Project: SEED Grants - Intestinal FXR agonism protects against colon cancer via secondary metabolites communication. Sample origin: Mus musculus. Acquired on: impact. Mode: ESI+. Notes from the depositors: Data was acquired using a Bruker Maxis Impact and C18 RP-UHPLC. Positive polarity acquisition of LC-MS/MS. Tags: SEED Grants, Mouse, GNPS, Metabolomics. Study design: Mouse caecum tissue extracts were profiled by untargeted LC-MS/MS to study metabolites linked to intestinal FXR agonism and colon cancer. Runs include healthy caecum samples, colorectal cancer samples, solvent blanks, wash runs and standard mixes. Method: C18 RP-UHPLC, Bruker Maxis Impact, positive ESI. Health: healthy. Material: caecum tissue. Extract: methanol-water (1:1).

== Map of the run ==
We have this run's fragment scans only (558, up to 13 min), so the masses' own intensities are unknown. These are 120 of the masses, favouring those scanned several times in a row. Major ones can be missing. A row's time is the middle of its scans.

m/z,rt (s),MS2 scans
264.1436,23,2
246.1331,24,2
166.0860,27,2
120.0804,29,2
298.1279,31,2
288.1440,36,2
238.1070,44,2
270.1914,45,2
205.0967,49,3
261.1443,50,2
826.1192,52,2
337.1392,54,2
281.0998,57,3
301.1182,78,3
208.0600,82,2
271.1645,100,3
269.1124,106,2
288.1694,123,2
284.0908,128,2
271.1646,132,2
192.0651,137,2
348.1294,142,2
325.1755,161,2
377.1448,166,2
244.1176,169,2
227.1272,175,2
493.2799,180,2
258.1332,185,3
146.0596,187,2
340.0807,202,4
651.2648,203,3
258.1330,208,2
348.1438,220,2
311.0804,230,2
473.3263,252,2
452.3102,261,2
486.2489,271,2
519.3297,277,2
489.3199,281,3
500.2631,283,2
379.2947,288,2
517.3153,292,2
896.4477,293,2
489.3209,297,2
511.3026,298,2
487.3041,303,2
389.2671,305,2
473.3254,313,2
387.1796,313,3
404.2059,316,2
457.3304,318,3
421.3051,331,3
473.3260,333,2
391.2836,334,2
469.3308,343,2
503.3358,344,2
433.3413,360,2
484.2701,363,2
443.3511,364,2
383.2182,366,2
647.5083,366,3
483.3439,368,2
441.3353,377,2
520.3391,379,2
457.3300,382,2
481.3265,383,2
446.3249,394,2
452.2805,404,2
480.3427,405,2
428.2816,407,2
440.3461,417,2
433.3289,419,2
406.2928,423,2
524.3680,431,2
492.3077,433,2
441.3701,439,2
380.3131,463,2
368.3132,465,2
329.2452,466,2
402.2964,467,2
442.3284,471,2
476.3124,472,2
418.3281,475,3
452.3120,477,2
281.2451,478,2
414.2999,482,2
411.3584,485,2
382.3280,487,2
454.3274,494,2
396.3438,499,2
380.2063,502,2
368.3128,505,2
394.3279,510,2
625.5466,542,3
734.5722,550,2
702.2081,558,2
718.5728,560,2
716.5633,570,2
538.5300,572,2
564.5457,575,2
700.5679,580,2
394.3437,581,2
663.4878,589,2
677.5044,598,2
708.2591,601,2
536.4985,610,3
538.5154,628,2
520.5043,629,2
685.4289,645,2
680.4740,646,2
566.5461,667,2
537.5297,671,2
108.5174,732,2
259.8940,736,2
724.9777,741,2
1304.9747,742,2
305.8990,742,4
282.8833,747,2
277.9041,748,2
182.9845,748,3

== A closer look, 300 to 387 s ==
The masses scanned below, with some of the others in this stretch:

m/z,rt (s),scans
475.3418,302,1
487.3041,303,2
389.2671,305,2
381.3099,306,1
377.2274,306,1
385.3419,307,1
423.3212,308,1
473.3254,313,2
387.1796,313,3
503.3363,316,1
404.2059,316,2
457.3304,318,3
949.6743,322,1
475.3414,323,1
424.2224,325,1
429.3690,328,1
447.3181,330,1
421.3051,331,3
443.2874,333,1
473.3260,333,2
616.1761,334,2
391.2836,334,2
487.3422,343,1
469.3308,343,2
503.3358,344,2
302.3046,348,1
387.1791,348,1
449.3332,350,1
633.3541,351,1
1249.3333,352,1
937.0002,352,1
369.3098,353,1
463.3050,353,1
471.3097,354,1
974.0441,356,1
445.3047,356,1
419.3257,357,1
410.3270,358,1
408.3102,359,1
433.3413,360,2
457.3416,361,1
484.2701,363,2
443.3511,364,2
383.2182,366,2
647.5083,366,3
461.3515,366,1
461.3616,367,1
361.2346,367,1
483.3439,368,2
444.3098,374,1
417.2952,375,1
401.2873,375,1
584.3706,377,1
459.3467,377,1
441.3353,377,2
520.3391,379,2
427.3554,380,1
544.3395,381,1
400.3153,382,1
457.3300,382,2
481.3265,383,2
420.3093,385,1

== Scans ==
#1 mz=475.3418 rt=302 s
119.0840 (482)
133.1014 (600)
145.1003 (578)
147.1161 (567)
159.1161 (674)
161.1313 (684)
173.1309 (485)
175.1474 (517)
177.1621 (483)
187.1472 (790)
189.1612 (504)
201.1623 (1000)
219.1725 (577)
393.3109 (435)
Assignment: Ion C29H47O5+, likely [M+H]+ of C29H46O5; structure open.
Annotated peaks:
  393.3109 C28H41O+
  219.1725 C15H23O+
  201.1623 C15H21+
  189.1612 C14H21+
  187.1472 C14H19+
  177.1621 C13H21+
  175.1474 C13H19+
  173.1309 C13H17+
  161.1313 C12H17+
  159.1161 C12H15+
  147.1161 C11H15+
  145.1003 C11H13+
  133.1014 C10H13+
  119.0840 C9H11+

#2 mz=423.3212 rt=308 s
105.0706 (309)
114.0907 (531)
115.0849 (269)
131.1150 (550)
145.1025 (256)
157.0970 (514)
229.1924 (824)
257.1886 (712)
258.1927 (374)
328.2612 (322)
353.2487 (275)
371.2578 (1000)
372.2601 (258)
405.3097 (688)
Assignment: Losses from the precursor: H2O to 405.3097. Fragments with one fitting formula: 115.0849 C5H11N2O+. Ranked ion formulas (unconfirmed): C24H43N2O4+, score 0.32.

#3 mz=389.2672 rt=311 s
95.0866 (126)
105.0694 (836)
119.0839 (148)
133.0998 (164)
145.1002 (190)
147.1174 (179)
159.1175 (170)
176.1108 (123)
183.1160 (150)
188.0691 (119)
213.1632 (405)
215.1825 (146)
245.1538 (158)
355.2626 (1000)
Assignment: Best ion formula, uncertain: C24H37O4+. Likely class: Steroids and steroid derivatives.
Annotated peaks:
  245.1538 C16H21O2+ loss of C8H16O2
  213.1632 C16H21+ loss of C8H16O4
  183.1160 C14H15+
  159.1175 C12H15+
  147.1174 C11H15+
  145.1002 C11H13+
  133.0998 C10H13+
  119.0839 C9H11+
  105.0694 C8H9+
  95.0866 C7H11+

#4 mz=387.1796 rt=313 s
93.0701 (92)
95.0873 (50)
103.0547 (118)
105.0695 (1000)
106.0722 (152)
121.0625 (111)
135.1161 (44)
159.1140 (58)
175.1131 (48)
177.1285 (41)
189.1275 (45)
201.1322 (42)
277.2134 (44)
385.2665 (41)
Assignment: Ion C22H27O6+, likely [M+H]+ of C22H26O6; structure open.
Annotated peaks:
  189.1275 C13H17O+ loss of C9H10O5
  159.1140 C12H15+
  135.1161 C10H15+
  121.0625 C8H9O+
  105.0695 C8H9+
  103.0547 C8H7+
  93.0701 C7H9+
Possible structures for C22H26O6 [M+H]+ (probability):
  Cc1ccc(C2OC3COC(c4ccc(C)cc4)OC3C(C(O)CO)O2)cc1 46%
  Cc1ccc(C2OC3COC(c4ccccc4C)OC3C(C(O)CO)O2)cc1 10%
  Cc1cccc(C2OC3COC(c4cccc(C)c4)OC3C(C(O)CO)O2)c1 5%
  something else 39%

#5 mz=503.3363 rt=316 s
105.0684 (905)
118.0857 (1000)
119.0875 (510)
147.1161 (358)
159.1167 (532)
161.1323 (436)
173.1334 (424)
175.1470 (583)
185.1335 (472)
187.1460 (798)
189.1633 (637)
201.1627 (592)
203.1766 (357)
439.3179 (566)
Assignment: Ion formula C30H47O6+; adduct and structure open.
Annotated peaks:
  439.3179 C29H43O3+ loss of CH2O2 + H2O
  203.1766 C15H23+
  201.1627 C15H21+
  189.1633 C14H21+
  187.1460 C14H19+
  175.1470 C13H19+
  161.1323 C12H17+
  159.1167 C12H15+
  147.1161 C11H15+
  105.0684 C8H9+
Possible structures for C30H46O6 [M+H]+ (probability):
  ilexgeninA, CC1CCC2(C(=O)O)CCC3(C)C(=CCC4C5(C)CCC(O)C(C)(C(=O)O)C5CCC43C)C2C1(C)O 4%
  Medicagenic acid, CC1(C)CCC2(C(=O)O)CCC3(C)C(=CCC4C5(C)CC(O)C(O)C(C)(C(=O)O)C5CCC43C)C2C1 4%
  16-Hydroxygypsogenic acid, CC1(C)CCC2(C(=O)O)C(O)CC3(C)C(=CCC4C5(C)CCC(O)C(C)(C(=O)O)C5CCC43C)C2C1 3%
  something else 89%

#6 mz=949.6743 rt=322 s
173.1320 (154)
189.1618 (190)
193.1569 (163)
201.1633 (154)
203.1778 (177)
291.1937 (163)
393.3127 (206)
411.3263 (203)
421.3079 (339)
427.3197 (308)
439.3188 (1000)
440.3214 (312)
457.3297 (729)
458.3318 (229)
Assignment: Best ion formula, uncertain: C58H93O10+.
Annotated peaks:
  457.3297 C29H45O4+
  427.3197 C28H43O3+
  421.3079 C29H41O2+
  411.3263 C28H43O2+
  393.3127 C28H41O+
  291.1937 C18H27O3+
  203.1778 C15H23+
  201.1633 C15H21+
  193.1569 C13H21O+
  189.1618 C14H21+
  173.1320 C13H17+

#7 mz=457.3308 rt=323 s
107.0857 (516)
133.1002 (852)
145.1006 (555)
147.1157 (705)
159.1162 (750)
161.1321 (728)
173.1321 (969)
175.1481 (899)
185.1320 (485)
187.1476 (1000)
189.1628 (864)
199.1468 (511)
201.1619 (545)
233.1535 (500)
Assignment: Ion C29H45O4+, likely [M+H]+ of C29H44O4; structure open.
Annotated peaks:
  233.1535 C15H21O2+
  201.1619 C15H21+
  199.1468 C15H19+
  189.1628 C14H21+
  187.1476 C14H19+
  185.1320 C14H17+
  175.1481 C13H19+
  173.1321 C13H17+
  161.1321 C12H17+
  159.1162 C12H15+
  147.1157 C11H15+
  145.1006 C11H13+
  133.1002 C10H13+
  107.0857 C8H11+
Possible structures for C29H44O4 [M+H]+ (probability):
  30-Norhederagenin, C=C1CCC2(C(=O)O)CCC3(C)C(=CCC4C5(C)CCC(O)C(C)(CO)C5CCC43C)C2C1 17%
  something else 83%

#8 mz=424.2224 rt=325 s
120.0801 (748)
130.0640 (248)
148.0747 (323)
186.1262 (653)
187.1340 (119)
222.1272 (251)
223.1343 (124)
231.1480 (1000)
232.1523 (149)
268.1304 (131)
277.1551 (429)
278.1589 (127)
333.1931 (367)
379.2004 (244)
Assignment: Ion C24H30N3O4+, likely [M+H]+ of C24H29N3O4; structure open. Likely class: Carboxylic acids and derivatives.
Annotated peaks:
  379.2004 C23H27N2O3+ loss of CH3NO
  333.1931 C22H25N2O+ loss of C2H5NO3
  231.1480 C14H19N2O+ loss of C10H11NO3
  222.1272 C16H16N+
  186.1262 C13H16N+
  148.0747 C9H10NO+
  130.0640 C9H8N+
  120.0801 C8H10N+

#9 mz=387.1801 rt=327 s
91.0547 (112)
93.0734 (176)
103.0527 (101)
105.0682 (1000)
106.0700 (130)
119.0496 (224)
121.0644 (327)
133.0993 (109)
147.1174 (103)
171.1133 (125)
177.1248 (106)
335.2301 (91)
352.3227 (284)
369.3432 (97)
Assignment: Tentatively Cc1ccc(C2OC3COC(c4ccc(C)cc4)OC3C(C(O)CO)O2)cc1 or a related isomer (C22H26O6, [M+H]+).
Annotated peaks:
  177.1248 C12H17O+
  147.1174 C11H15+
  133.0993 C10H13+
  121.0644 C8H9O+
  119.0496 C8H7O+
  105.0682 C8H9+
  103.0527 C8H7+
  91.0547 C7H7+
Possible structures for C22H26O6 [M+H]+ (probability):
  Cc1ccc(C2OC3COC(c4ccc(C)cc4)OC3C(C(O)CO)O2)cc1 40%
  Cc1ccc(C2OC3COC(c4ccccc4C)OC3C(C(O)CO)O2)cc1 6%
  Cc1cccc(C2OC3COC(c4cccc(C)c4)OC3C(C(O)CO)O2)c1 5%
  something else 49%

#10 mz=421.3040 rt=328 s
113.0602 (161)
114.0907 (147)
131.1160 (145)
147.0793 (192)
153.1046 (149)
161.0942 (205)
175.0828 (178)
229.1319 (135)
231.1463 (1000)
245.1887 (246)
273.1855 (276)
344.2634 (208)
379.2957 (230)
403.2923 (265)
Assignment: Best ion formula, uncertain: C24H41N2O4+.
Annotated peaks:
  403.2923 C24H39N2O3+ loss of H2O
  379.2957 C22H39N2O3+ loss of C2H2O
  273.1855 C18H25O2+ loss of C6H16N2O2
  245.1887 C17H25O+ loss of C7H16N2O3
  231.1463 C14H19N2O+ loss of C10H22O3
  229.1319 C14H17N2O+
  161.0942 C11H13O+
  147.0793 C10H11O+
  131.1160 C6H15N2O+
  114.0907 C6H12NO+
  113.0602 C6H9O2+

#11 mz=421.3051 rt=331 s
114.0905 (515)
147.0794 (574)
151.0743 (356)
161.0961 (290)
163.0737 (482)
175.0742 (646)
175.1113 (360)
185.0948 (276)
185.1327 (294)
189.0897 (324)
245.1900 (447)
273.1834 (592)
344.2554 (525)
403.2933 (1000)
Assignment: Ion C24H41N2O4+, likely [M+H]+ of C24H40N2O4; structure open.
Annotated peaks:
  403.2933 C24H39N2O3+ loss of H2O
  344.2554 C22H34NO2+ loss of C2H7NO2
  273.1834 C18H25O2+ loss of C6H16N2O2
  245.1900 C17H25O+ loss of C7H16N2O3
  189.0897 C12H13O2+
  185.1327 C14H17+
  185.0948 C13H13O+
  175.1113 C12H15O+
  175.0742 C11H11O2+
  163.0737 C10H11O2+
  161.0961 C11H13O+
  151.0743 C9H11O2+
  147.0794 C10H11O+
  114.0905 C6H12NO+

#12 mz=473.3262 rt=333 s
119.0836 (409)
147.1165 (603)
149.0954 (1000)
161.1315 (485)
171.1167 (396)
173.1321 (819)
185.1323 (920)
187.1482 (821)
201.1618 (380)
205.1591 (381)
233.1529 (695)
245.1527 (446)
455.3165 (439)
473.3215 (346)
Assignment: Ion formula C29H45O5+; adduct and structure open. This scan alone may not settle the call.
Annotated peaks:
  473.3215 C29H45O5+ precursor
  455.3165 C29H43O4+ loss of H2O
  245.1527 C16H21O2+
  233.1529 C15H21O2+
  205.1591 C14H21O+
  201.1618 C15H21+
  187.1482 C14H19+
  185.1323 C14H17+
  173.1321 C13H17+
  171.1167 C13H15+
  161.1315 C12H17+
  149.0954 C10H13O+
  147.1165 C11H15+
  119.0836 C9H11+
Possible structures for C29H44O5 [M+H]+ (probability):
  Hecogenin acetate, CC(=O)OC1CCC2(C)C(CCC3C2CC(=O)C2(C)C3CC3OC4(CCC(C)CO4)C(C)C32)C1 12%
  something else 88%

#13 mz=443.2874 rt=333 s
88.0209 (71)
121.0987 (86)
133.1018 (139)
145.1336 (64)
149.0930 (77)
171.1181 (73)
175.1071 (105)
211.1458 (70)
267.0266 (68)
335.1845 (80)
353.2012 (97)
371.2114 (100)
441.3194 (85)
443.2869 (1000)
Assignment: Elutes with scan 11, and the two masses fit one molecule, C24H40N2O4, as [M+H]+ there and [M+Na]+ here. So this ion is probably C24H40N2NaO4+.

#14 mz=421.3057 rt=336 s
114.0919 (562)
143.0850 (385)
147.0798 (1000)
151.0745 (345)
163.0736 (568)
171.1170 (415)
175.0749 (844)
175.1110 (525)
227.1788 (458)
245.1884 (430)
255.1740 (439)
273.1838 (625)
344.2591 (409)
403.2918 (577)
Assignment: Best ion formula, uncertain: C24H41N2O4+.
Annotated peaks:
  403.2918 C24H39N2O3+ loss of H2O
  344.2591 C22H34NO2+ loss of C2H7NO2
  273.1838 C18H25O2+ loss of C6H16N2O2
  245.1884 C17H25O+ loss of C7H16N2O3
  227.1788 C17H23+ loss of C7H18N2O4
  175.1110 C12H15O+
  175.0749 C11H11O2+
  171.1170 C13H15+
  163.0736 C10H11O2+
  151.0745 C9H11O2+
  147.0798 C10H11O+
  143.0850 C11H11+
  114.0919 C6H12NO+

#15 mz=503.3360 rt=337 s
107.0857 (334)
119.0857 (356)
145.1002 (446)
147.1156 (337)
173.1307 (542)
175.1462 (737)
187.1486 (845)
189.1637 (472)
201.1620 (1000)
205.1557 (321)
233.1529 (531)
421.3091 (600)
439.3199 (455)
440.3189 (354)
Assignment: Likely ilexgeninA, CC1CCC2(C(=O)O)CCC3(C)C(=CCC4C5(C)CCC(O)C(C)(C(=O)O)C5CCC43C)C2C1(C)O or a close isomer (C30H46O6, [M+H]+). Likely class: Prenol lipids.
Annotated peaks:
  439.3199 C29H43O3+ loss of CH2O2 + H2O
  421.3091 C29H41O2+
  233.1529 C15H21O2+
  205.1557 C14H21O+
  201.1620 C15H21+
  189.1637 C14H21+
  187.1486 C14H19+
  175.1462 C13H19+
  173.1307 C13H17+
  147.1156 C11H15+
  145.1002 C11H13+
  119.0857 C9H11+
  107.0857 C8H11+
Possible structures for C30H46O6 [M+H]+ (probability):
  ilexgeninA, CC1CCC2(C(=O)O)CCC3(C)C(=CCC4C5(C)CCC(O)C(C)(C(=O)O)C5CCC43C)C2C1(C)O 13%
  1-Hydroxy-2-oxopomolic acid, CC1CCC2(C(=O)O)CCC3(C)C(=CCC4C5(C)C(O)C(=O)C(O)C(C)(C)C5CCC43C)C2C1(C)O 4%
  something else 83%

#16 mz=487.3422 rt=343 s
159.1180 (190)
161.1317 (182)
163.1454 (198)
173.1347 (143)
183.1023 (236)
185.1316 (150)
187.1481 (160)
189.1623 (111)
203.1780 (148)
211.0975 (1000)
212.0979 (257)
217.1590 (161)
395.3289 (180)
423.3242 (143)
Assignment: Best ion formula, uncertain: C30H47O5+.
Annotated peaks:
  423.3242 C29H43O2+ loss of CH2O2 + H2O
  395.3289 C28H43O+ loss of C2H4O4
  217.1590 C15H21O+
  211.0975 C11H15O4+
  203.1780 C15H23+
  189.1623 C14H21+
  187.1481 C14H19+
  185.1316 C14H17+
  183.1023 C10H15O3+
  163.1454 C12H19+
  161.1317 C12H17+

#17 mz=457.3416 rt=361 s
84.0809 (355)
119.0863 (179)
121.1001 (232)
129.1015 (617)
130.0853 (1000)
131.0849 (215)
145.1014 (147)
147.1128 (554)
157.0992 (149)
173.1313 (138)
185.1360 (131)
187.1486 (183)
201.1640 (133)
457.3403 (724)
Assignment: [M+H]+ of C28H44N2O3. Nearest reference: FA 22:6 amide of lysine; the fit is partial. The chain is known only by its carbons and double bonds. Class: N-acyl amide.
Annotated peaks:
  457.3403 C28H45N2O3+ precursor
  201.1640 C15H21+
  187.1486 C14H19+
  173.1313 C13H17+
  157.0992 C12H13+
  147.1128 C6H15N2O2+
  145.1014 C11H13+
  131.0849 C10H11+
  130.0853 C6H12NO2+
  129.1015 C6H13N2O+
  121.1001 C9H13+
  119.0863 C9H11+
  84.0809 C5H10N+

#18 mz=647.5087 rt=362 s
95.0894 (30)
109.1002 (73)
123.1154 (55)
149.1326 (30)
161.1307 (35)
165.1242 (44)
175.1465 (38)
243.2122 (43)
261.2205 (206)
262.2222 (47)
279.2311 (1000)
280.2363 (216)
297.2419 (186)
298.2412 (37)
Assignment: Best ion formula, uncertain: C36H71O9+.
Annotated peaks:
  297.2419 C18H33O3+
  279.2311 C18H31O2+
  261.2205 C18H29O+
  123.1154 C9H15+
  109.1002 C8H13+

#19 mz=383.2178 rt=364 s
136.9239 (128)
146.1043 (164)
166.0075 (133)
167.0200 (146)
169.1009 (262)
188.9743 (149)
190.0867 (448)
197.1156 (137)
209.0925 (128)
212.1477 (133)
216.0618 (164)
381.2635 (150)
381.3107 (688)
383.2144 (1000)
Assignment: Best ion formula, uncertain: C22H32NaO4+. This scan alone may not settle the call. Some main peaks are unassigned, so the spectrum may be mixed.

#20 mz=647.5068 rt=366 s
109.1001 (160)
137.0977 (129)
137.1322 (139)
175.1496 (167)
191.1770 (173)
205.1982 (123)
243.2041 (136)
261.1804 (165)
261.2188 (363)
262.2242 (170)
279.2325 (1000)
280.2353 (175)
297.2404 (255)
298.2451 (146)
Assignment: Best ion formula, uncertain: C36H71O9+.
Annotated peaks:
  297.2404 C18H33O3+
  279.2325 C18H31O2+
  261.2188 C18H29O+
  261.1804 C17H25O2+
  191.1770 C14H23+
  137.1322 C10H17+
  109.1001 C8H13+
Possible structures for C36H70O9 [M+H]+ (probability):
  O=C(O)CCCCCCCC(O)C(O)CCCCCCCCOC(=O)CCCCCCCC(O)C(O)CCCCCCCCO 23%
  something else 77%

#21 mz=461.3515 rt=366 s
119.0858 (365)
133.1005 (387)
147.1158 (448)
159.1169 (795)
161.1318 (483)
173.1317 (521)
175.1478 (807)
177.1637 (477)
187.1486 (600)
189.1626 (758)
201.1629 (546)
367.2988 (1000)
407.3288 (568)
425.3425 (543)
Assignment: Unassigned.

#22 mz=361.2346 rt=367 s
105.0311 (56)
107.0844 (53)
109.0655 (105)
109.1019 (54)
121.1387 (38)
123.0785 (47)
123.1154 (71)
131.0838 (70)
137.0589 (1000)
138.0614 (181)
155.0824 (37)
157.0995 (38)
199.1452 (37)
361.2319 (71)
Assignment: Best ion formula, uncertain: C22H33O4+.
Annotated peaks:
  361.2319 C22H33O4+ precursor
  137.0589 C8H9O2+
  131.0838 C10H11+
  123.1154 C9H15+
  123.0785 C8H11O+
  109.1019 C8H13+
  109.0655 C7H9O+
  107.0844 C8H11+
  105.0311 C7H5O+

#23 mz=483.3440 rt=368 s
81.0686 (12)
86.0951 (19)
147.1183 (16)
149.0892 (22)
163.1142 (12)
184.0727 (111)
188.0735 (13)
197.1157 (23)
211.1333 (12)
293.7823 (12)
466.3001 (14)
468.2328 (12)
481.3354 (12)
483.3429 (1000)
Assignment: Fragments with one fitting formula: 86.0951 C5H12N+.

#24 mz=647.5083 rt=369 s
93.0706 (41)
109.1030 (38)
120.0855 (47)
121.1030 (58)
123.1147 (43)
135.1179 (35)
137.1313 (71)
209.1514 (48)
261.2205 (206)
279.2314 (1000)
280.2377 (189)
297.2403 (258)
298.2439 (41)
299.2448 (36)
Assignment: Best ion formula, uncertain: C36H71O9+. This scan alone may not settle the call.
Annotated peaks:
  297.2403 C18H33O3+
  279.2314 C18H31O2+
  261.2205 C18H29O+
  209.1514 C13H21O2+
  137.1313 C10H17+
  123.1147 C9H15+
  93.0706 C7H9+
Possible structures for C36H70O9 [M+H]+ (probability):
  O=C(O)CCCCCCCC(O)C(O)CCCCCCCCOC(=O)CCCCCCCC(O)C(O)CCCCCCCCO 11%
  1-(O-glucopyranosyl)-27-keto-(1,3R,29R)-triacontanetriol, CC(O)CC(=O)CCCCCCCCCCCCCCCCCCCCCCCC(O)CCOC1OC(CO)C(O)C(O)C1O 5%
  something else 84%

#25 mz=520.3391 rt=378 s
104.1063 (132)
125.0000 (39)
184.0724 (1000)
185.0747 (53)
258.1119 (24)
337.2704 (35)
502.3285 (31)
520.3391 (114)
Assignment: Fragments are those of a lysophosphatidylcholine. Mass fits LPC 18:2, C26H50NO7P, as [M+H]+.
Annotated peaks:
  520.3391 C26H51NO7P+ precursor
  104.1063 C5H14NO+

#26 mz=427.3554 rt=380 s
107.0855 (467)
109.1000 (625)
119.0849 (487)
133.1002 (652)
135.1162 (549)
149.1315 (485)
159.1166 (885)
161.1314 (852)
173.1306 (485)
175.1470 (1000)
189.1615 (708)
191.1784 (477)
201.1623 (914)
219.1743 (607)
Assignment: Ion formula C29H47O2+; adduct and structure open.
Annotated peaks:
  219.1743 C15H23O+
  201.1623 C15H21+
  191.1784 C14H23+
  189.1615 C14H21+
  175.1470 C13H19+
  173.1306 C13H17+
  161.1314 C12H17+
  159.1166 C12H15+
  149.1315 C11H17+
  135.1162 C10H15+
  133.1002 C10H13+
  119.0849 C9H11+
  109.1000 C8H13+
  107.0855 C8H11+

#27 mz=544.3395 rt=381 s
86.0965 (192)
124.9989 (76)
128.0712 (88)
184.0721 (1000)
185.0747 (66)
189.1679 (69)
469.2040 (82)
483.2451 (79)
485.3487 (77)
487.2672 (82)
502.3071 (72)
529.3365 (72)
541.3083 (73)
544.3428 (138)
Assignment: A weak lead: LPC 20:4, C28H50NO7P, [M+H]+.
Annotated peaks:
  184.0721 C5H15NO4P+
  128.0712 C6H10NO2+
  124.9989 C2H6O4P+
  86.0965 C5H12N+

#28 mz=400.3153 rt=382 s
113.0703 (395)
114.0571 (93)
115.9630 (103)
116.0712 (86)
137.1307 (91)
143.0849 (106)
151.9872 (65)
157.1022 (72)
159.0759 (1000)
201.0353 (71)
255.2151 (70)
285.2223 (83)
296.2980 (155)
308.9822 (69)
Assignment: Ion C21H42N3O4+, likely [M+H]+ of C21H41N3O4; structure open. Likely class: Carboxylic acids and derivatives.
Annotated peaks:
  285.2223 C20H29O+
  159.0759 C6H11N2O3+
  143.0849 C11H11+
  137.1307 C10H17+
  116.0712 C5H10NO2+
  113.0703 C5H9N2O+

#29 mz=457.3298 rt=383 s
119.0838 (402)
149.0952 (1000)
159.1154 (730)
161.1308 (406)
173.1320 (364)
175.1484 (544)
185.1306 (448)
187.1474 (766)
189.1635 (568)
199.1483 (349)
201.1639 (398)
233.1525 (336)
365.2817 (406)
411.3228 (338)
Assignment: Ion C29H45O4+, likely [M+H]+ of C29H44O4; structure open.
Annotated peaks:
  411.3228 C28H43O2+ loss of CH2O2
  365.2817 C26H37O+ loss of C3H8O3
  233.1525 C15H21O2+
  201.1639 C15H21+
  199.1483 C15H19+
  189.1635 C14H21+
  187.1474 C14H19+
  185.1306 C14H17+
  175.1484 C13H19+
  173.1320 C13H17+
  161.1308 C12H17+
  159.1154 C12H15+
  149.0952 C10H13O+
  119.0838 C9H11+
Possible structures for C29H44O4 [M+H]+ (probability):
  30-Norhederagenin, C=C1CCC2(C(=O)O)CCC3(C)C(=CCC4C5(C)CCC(O)C(C)(CO)C5CCC43C)C2C1 11%
  CC(C)=CCCC1=C2C(CC3(C)C2CC(O)C2C4(C)CCC(O)C(C)C4CCC23C)OC1=O 4%
  something else 85%

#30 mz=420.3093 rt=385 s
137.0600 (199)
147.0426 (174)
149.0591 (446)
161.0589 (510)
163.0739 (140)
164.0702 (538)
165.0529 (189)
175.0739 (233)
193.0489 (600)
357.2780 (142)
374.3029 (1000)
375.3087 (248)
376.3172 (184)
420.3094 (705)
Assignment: Ion C25H42NO4+, likely [M+H]+ of C25H41NO4; structure open.
Annotated peaks:
  420.3094 C25H42NO4+ precursor
  376.3172 C24H42NO2+ loss of CO2
  374.3029 C24H40NO2+ loss of CH2O2
  357.2780 C24H37O2+ loss of CH5NO2
  193.0489 C10H9O4+
  175.0739 C11H11O2+
  165.0529 C9H9O3+
  164.0702 C9H10NO2+
  163.0739 C10H11O2+
  161.0589 C10H9O2+
  149.0591 C9H9O2+
  147.0426 C9H7O2+
  137.0600 C8H9O2+
Possible structures for C25H41NO4 [M+H]+ (probability):
  CCCCCCCCCCCCCCCC1NC(C(=O)O)Cc2cc(O)c(O)cc21 (in silico) 16%
  something else 84%

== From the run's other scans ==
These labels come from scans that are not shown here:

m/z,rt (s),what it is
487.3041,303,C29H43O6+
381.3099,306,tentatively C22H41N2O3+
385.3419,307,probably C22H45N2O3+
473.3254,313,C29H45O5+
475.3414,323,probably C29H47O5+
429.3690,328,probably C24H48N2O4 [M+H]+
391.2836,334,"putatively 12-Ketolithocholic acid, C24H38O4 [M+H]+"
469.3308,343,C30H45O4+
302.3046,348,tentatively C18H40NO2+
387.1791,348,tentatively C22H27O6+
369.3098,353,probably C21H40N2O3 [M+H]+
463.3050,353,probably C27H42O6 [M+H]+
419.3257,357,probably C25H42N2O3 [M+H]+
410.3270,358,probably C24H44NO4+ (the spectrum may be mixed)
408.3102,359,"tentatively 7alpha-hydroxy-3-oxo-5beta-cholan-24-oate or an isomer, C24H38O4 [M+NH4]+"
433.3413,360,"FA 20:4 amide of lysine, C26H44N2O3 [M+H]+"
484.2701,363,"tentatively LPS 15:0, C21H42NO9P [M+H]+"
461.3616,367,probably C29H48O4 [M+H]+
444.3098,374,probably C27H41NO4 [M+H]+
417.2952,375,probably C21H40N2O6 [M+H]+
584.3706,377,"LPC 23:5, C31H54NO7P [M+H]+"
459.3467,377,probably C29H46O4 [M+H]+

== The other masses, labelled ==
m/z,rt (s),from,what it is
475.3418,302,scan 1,probably C29H46O5 [M+H]+
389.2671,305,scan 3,tentatively C24H37O4+
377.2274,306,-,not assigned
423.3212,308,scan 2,not assigned
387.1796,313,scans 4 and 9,"tentatively Cc1ccc(C2OC3COC(c4ccc(C)cc4)OC3C(C(O)CO)O2)cc1 or an isomer, C22H26O6 [M+H]+"
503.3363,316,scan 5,C30H47O6+
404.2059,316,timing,probably [M+NH4]+ of the molecule that gives 387.1796 (C22H26O6)
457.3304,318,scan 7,probably C29H44O4 [M+H]+
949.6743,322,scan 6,tentatively C58H93O10+
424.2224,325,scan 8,probably C24H29N3O4 [M+H]+
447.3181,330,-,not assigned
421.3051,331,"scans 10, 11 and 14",probably C24H40N2O4 [M+H]+
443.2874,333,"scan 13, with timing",probably [M+Na]+ of the molecule that gives 421.3051 (C24H40N2O4)
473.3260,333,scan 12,probably C29H45O5+
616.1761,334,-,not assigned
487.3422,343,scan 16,tentatively C30H47O5+
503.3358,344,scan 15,"likely ilexgeninA or an isomer, C30H46O6 [M+H]+"
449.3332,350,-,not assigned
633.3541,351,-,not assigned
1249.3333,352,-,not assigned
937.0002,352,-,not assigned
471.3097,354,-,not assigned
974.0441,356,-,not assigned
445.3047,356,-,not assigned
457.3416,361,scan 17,"tentatively FA 22:6 amide of lysine or an isomer, C28H44N2O3 [M+H]+"
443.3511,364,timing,probably [M+H-H2O]+ of the molecule that gives 461.3616 (C29H48O4)
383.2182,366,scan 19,tentatively C22H32NaO4+ (the spectrum may be mixed)
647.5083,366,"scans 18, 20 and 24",tentatively C36H71O9+
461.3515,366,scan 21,not assigned
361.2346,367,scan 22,tentatively C22H33O4+
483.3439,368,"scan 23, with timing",probably [M+Na]+ of the molecule that gives 461.3616 (C29H48O4)
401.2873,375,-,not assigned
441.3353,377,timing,probably [M+H-H2O]+ of the molecule that gives 459.3467 (C29H46O4)
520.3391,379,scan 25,"LPC 18:2, C26H50NO7P [M+H]+"
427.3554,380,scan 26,C29H47O2+
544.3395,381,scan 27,"tentatively LPC 20:4, C28H50NO7P [M+H]+"
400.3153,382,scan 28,probably C21H41N3O4 [M+H]+
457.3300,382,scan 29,probably C29H44O4 [M+H]+
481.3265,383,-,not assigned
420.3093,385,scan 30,probably C25H41NO4 [M+H]+

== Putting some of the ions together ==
- At 313 s, 2 masses probably come from one molecule, tentatively Cc1ccc(C2OC3COC(c4ccc(C)cc4)OC3C(C(O)CO)O2)cc1 or an isomer (C22H26O6): 387.1796 [M+H]+ and 404.2059 [M+NH4]+.
- At 331 s, 2 masses probably come from one molecule, C24H40N2O4: 421.3051 [M+H]+ and 443.2874 [M+Na]+.
- At 367 s, 3 masses probably come from one molecule, C29H48O4: 461.3616 [M+H]+, 483.3439 [M+Na]+ and 443.3511 [M+H-H2O]+.
- At 377 s, 2 masses probably come from one molecule, C29H46O4: 459.3467 [M+H]+ and 441.3353 [M+H-H2O]+.